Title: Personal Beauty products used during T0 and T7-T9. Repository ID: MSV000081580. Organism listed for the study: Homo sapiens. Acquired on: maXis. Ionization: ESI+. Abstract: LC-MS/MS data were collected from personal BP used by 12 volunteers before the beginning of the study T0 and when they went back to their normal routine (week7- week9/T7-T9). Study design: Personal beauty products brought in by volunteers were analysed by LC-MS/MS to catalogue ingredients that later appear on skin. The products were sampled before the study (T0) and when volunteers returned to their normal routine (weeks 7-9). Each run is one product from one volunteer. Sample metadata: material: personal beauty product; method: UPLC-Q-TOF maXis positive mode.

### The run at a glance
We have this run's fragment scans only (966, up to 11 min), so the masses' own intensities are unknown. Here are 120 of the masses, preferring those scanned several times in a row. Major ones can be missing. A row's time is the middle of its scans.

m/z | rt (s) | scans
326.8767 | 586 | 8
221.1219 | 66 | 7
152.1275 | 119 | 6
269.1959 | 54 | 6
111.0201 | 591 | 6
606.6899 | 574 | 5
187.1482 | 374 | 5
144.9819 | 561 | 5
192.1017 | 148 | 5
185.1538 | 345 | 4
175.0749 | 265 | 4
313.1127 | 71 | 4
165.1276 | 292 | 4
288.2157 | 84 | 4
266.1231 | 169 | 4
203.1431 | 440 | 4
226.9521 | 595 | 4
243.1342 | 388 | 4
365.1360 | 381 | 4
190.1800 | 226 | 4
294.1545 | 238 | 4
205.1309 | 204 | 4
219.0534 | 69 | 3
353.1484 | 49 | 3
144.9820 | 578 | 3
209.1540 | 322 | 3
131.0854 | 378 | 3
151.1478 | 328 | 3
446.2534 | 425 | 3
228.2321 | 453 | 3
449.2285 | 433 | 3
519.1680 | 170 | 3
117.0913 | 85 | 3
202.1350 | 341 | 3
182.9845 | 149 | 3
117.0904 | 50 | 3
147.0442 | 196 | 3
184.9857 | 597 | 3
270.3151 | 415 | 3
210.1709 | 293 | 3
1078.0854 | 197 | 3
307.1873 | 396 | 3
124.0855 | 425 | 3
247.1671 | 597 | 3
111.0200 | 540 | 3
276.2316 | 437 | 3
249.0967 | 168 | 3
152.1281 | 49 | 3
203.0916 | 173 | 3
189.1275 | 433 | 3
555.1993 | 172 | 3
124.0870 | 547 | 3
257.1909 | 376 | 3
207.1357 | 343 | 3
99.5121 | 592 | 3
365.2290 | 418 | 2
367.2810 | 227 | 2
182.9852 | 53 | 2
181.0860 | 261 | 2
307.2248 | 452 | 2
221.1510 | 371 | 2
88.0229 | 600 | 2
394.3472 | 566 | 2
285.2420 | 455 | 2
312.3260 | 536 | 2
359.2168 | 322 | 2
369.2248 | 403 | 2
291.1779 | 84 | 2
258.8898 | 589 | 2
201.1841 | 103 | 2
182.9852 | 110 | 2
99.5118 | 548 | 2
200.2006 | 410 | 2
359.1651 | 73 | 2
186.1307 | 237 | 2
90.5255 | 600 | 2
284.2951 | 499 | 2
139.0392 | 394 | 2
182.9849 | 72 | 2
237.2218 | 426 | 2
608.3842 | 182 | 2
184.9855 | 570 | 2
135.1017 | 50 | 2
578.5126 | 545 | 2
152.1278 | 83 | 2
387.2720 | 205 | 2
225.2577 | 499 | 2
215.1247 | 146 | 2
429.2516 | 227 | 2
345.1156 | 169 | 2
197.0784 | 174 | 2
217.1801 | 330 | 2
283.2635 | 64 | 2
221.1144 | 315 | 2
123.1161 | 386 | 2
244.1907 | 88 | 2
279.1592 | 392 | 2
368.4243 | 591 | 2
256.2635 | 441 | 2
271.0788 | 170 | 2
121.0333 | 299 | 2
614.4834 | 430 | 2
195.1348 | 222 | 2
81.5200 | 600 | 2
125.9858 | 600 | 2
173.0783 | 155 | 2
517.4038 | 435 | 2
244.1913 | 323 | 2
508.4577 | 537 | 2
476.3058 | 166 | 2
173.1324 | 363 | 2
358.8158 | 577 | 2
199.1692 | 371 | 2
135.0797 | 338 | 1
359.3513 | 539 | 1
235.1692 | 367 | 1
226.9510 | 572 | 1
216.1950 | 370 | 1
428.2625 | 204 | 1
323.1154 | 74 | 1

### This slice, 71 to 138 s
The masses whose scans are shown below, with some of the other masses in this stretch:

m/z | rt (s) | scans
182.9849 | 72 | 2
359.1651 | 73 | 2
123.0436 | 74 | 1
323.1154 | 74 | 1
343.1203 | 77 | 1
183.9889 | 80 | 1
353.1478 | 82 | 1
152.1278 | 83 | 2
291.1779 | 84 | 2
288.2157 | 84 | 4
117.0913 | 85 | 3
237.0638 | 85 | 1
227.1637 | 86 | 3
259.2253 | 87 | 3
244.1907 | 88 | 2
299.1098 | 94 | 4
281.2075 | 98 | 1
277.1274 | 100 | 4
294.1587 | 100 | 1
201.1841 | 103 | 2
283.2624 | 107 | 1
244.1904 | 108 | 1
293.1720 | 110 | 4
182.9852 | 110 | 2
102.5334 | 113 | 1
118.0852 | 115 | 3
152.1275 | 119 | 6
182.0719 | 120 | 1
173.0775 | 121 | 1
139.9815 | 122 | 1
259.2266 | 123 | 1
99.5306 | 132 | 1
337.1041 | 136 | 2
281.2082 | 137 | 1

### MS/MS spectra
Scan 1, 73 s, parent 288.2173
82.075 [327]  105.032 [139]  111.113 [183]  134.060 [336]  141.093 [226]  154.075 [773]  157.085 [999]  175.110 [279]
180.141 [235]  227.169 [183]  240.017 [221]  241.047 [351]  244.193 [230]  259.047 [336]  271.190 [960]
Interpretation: Ion formula C15H30NO4+; adduct and structure open. Much of the strong signal is not assigned to this ion.

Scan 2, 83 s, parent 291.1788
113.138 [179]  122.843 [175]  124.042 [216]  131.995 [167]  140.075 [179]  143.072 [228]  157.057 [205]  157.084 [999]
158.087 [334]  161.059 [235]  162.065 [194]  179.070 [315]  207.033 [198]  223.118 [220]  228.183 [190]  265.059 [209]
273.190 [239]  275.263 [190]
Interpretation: Ion formula C12H28NaO6+; adduct and structure open. This ion alone may not settle the call. Much of the strong signal is not assigned to this ion.

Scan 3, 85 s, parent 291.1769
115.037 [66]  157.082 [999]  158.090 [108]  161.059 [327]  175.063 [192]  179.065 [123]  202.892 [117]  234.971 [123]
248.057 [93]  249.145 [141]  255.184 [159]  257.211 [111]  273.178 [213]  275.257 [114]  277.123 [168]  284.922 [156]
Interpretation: Tentative composition C12H28NaO6+. This ion alone may not settle the call. Much of the strong signal is not assigned to this ion.

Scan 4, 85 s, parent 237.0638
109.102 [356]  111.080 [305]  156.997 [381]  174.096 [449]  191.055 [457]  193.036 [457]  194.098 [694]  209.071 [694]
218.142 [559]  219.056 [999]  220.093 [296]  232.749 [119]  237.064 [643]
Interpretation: Tentative composition C14H9N2O2+. May be an in-source fragment. Much of the strong signal is not assigned to this ion.

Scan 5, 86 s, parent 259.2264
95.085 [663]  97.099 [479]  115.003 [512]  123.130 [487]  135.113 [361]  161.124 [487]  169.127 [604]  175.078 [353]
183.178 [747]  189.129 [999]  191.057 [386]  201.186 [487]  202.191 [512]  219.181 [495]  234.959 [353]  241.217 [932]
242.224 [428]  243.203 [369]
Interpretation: Tentative composition C15H31O3+. Much of the strong signal is not assigned to this ion.

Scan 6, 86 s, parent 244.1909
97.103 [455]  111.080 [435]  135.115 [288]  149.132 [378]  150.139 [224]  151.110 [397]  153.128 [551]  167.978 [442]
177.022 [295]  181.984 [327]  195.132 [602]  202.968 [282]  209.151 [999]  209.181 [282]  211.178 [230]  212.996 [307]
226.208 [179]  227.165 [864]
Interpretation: Ion formula C13H26NO3+; adduct and structure open.

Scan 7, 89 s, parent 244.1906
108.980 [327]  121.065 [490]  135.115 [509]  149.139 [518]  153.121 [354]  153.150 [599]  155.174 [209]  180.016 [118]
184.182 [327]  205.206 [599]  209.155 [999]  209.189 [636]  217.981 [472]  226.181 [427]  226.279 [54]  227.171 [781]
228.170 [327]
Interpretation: Tentative composition C13H26NO3+.

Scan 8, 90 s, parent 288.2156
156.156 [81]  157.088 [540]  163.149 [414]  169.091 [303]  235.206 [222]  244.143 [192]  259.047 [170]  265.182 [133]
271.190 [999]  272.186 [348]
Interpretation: Tentative composition C15H30NO4+.
Peaks: 272.186 = C14H26NO4+ (loss of CH4); 271.190 = C15H27O4+ (loss of NH3); 163.149 = C12H19+

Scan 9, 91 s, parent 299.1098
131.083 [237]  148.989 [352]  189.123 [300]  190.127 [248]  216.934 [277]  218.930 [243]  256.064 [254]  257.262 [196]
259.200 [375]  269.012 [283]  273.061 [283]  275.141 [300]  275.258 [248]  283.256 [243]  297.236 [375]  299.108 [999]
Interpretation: Tentative composition C12H20NaO7+. This ion alone may not settle the call. Much of the strong signal is not assigned to this ion.

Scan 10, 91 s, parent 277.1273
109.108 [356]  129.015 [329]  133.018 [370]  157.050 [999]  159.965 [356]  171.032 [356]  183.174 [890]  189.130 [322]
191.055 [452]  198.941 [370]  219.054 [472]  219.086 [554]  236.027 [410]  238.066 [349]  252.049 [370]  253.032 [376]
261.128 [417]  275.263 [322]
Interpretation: Ion formula C12H21O7+; adduct and structure open. A better scan would help confirm this. Much of the strong signal is not assigned to this ion.

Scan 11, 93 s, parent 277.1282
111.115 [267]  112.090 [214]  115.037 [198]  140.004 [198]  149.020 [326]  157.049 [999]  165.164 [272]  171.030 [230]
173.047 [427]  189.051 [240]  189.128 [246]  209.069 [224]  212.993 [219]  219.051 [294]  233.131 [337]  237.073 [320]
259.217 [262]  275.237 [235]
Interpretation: Tentative composition C12H21O7+. A better scan would help confirm this. Much of the strong signal is not assigned to this ion.

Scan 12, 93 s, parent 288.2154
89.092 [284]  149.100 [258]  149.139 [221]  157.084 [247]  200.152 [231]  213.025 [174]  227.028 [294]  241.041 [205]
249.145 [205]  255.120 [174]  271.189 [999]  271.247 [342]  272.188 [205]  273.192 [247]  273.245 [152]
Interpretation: Tentative composition C15H30NO4+. A better scan would help confirm this. Much of the strong signal is not assigned to this ion.

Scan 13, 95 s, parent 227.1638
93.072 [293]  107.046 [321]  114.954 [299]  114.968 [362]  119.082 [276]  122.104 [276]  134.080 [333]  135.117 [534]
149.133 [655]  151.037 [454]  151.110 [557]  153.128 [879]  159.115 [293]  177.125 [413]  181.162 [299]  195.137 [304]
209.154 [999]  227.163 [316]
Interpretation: Likely formula C13H22O3 ([M+H]+, ion C13H23O3+).

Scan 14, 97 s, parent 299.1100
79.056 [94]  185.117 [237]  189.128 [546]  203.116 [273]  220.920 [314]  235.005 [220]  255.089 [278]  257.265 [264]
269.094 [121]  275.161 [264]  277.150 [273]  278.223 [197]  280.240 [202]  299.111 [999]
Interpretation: Tentative composition C12H20NaO7+. This ion alone may not settle the call. Much of the strong signal is not assigned to this ion.

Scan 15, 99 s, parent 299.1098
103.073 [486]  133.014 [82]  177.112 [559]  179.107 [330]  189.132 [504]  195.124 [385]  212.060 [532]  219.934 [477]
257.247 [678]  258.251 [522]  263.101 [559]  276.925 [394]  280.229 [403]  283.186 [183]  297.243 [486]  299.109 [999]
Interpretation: Tentative composition C12H20NaO7+. This ion alone may not settle the call. Much of the strong signal is not assigned to this ion.

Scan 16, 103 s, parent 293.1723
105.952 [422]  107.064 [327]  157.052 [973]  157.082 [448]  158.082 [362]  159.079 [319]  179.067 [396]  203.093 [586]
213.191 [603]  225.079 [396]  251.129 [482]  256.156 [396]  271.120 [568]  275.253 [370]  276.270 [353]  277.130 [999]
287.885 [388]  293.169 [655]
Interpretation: Tentative composition C15H26NaO4+. This ion alone may not settle the call. Much of the strong signal is not assigned to this ion.

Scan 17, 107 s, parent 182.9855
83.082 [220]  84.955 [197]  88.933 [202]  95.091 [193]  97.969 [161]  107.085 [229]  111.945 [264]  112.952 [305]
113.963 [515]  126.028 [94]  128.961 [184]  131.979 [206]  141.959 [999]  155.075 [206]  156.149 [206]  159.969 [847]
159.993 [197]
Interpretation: Likely inorganic or metal-containing ion. A better scan would help confirm this.

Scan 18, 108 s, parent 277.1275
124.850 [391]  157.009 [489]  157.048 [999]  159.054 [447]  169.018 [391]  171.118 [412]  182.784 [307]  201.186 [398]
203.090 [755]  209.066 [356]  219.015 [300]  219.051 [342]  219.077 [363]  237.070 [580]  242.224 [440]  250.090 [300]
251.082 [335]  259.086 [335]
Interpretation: Tentative composition C12H21O7+. Much of the strong signal is not assigned to this ion.

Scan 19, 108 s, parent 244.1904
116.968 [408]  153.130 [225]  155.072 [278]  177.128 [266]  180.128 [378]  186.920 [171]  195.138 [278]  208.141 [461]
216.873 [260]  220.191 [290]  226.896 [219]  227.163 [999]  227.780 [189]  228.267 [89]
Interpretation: Ion formula C13H26NO3+; adduct and structure open. Much of the strong signal is not assigned to this ion.

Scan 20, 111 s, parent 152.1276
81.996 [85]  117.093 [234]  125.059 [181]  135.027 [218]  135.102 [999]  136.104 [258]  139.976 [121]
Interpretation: Ion formula C6H18NO3+; adduct and structure open. A better scan would help confirm this.

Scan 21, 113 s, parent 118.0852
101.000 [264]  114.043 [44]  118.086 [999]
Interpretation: Tentative composition C5H12NO2+. A better scan would help confirm this.

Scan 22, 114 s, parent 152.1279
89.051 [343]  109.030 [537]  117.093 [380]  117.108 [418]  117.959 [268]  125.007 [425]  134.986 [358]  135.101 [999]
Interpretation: Ion formula C6H18NO3+; adduct and structure open. A better scan would help confirm this.

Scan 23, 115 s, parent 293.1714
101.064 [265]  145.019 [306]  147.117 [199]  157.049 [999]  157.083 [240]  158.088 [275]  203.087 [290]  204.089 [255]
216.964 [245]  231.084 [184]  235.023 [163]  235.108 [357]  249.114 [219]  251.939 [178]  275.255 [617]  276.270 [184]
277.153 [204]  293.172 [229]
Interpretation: Tentative composition C15H26NaO4+. This ion alone may not settle the call. Much of the strong signal is not assigned to this ion.

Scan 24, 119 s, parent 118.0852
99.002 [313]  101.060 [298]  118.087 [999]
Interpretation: Ion formula C5H12NO2+; adduct and structure open.

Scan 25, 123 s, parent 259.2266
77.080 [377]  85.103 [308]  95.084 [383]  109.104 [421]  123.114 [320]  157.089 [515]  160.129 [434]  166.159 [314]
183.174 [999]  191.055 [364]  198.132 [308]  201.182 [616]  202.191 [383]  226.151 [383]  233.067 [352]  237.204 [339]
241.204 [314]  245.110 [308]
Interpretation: Tentative composition C15H31O3+. Much of the strong signal is not assigned to this ion.

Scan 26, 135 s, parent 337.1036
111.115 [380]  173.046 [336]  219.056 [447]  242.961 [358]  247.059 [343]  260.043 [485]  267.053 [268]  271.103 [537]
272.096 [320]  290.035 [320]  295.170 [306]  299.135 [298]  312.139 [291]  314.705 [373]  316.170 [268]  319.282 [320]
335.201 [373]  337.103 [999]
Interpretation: By mass alone: 111.115 C8H15+. Candidate ion formulas, none certain: C15H17N2O7+ 0.15. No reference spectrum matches.

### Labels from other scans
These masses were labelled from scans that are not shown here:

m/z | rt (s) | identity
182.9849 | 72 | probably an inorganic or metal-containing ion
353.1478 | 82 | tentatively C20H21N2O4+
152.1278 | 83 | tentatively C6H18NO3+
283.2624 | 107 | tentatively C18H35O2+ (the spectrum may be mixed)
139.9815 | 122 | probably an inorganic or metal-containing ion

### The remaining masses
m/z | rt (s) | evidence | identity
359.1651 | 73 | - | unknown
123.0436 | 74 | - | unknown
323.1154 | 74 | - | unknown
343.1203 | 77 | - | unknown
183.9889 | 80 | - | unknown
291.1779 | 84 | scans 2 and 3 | probably C12H28NaO6+ (the spectrum may be mixed)
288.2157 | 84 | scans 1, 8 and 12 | probably C15H30NO4+ (the spectrum may be mixed)
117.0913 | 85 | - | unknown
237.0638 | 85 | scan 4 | tentatively C14H9N2O2+ (the spectrum may be mixed)
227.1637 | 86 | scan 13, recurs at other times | probably C13H22O3 [M+H]+ (perhaps background, or a peak's tail)
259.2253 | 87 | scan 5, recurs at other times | tentatively C15H31O3+ (the spectrum may be mixed) (perhaps background, or a peak's tail)
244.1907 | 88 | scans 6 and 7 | probably C13H26NO3+
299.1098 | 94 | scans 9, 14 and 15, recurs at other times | tentatively C12H20NaO7+ (the spectrum may be mixed) (perhaps background, or a peak's tail)
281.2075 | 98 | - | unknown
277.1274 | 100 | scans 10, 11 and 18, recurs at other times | probably C12H21O7+ (the spectrum may be mixed) (perhaps background, or a peak's tail)
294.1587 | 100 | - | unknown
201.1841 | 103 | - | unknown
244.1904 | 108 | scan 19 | probably C13H26NO3+ (the spectrum may be mixed)
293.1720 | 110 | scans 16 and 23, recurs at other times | tentatively C15H26NaO4+ (the spectrum may be mixed) (perhaps background, or a peak's tail)
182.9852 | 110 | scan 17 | probably an inorganic or metal-containing ion
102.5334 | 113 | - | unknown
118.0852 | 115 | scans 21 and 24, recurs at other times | tentatively C5H12NO2+ (perhaps background, or a peak's tail)
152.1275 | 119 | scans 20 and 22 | probably C6H18NO3+
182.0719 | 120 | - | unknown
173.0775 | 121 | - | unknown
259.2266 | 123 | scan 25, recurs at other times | tentatively C15H31O3+ (the spectrum may be mixed) (perhaps background, or a peak's tail)
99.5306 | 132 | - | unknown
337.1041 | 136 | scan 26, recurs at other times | unknown (perhaps background, or a peak's tail)
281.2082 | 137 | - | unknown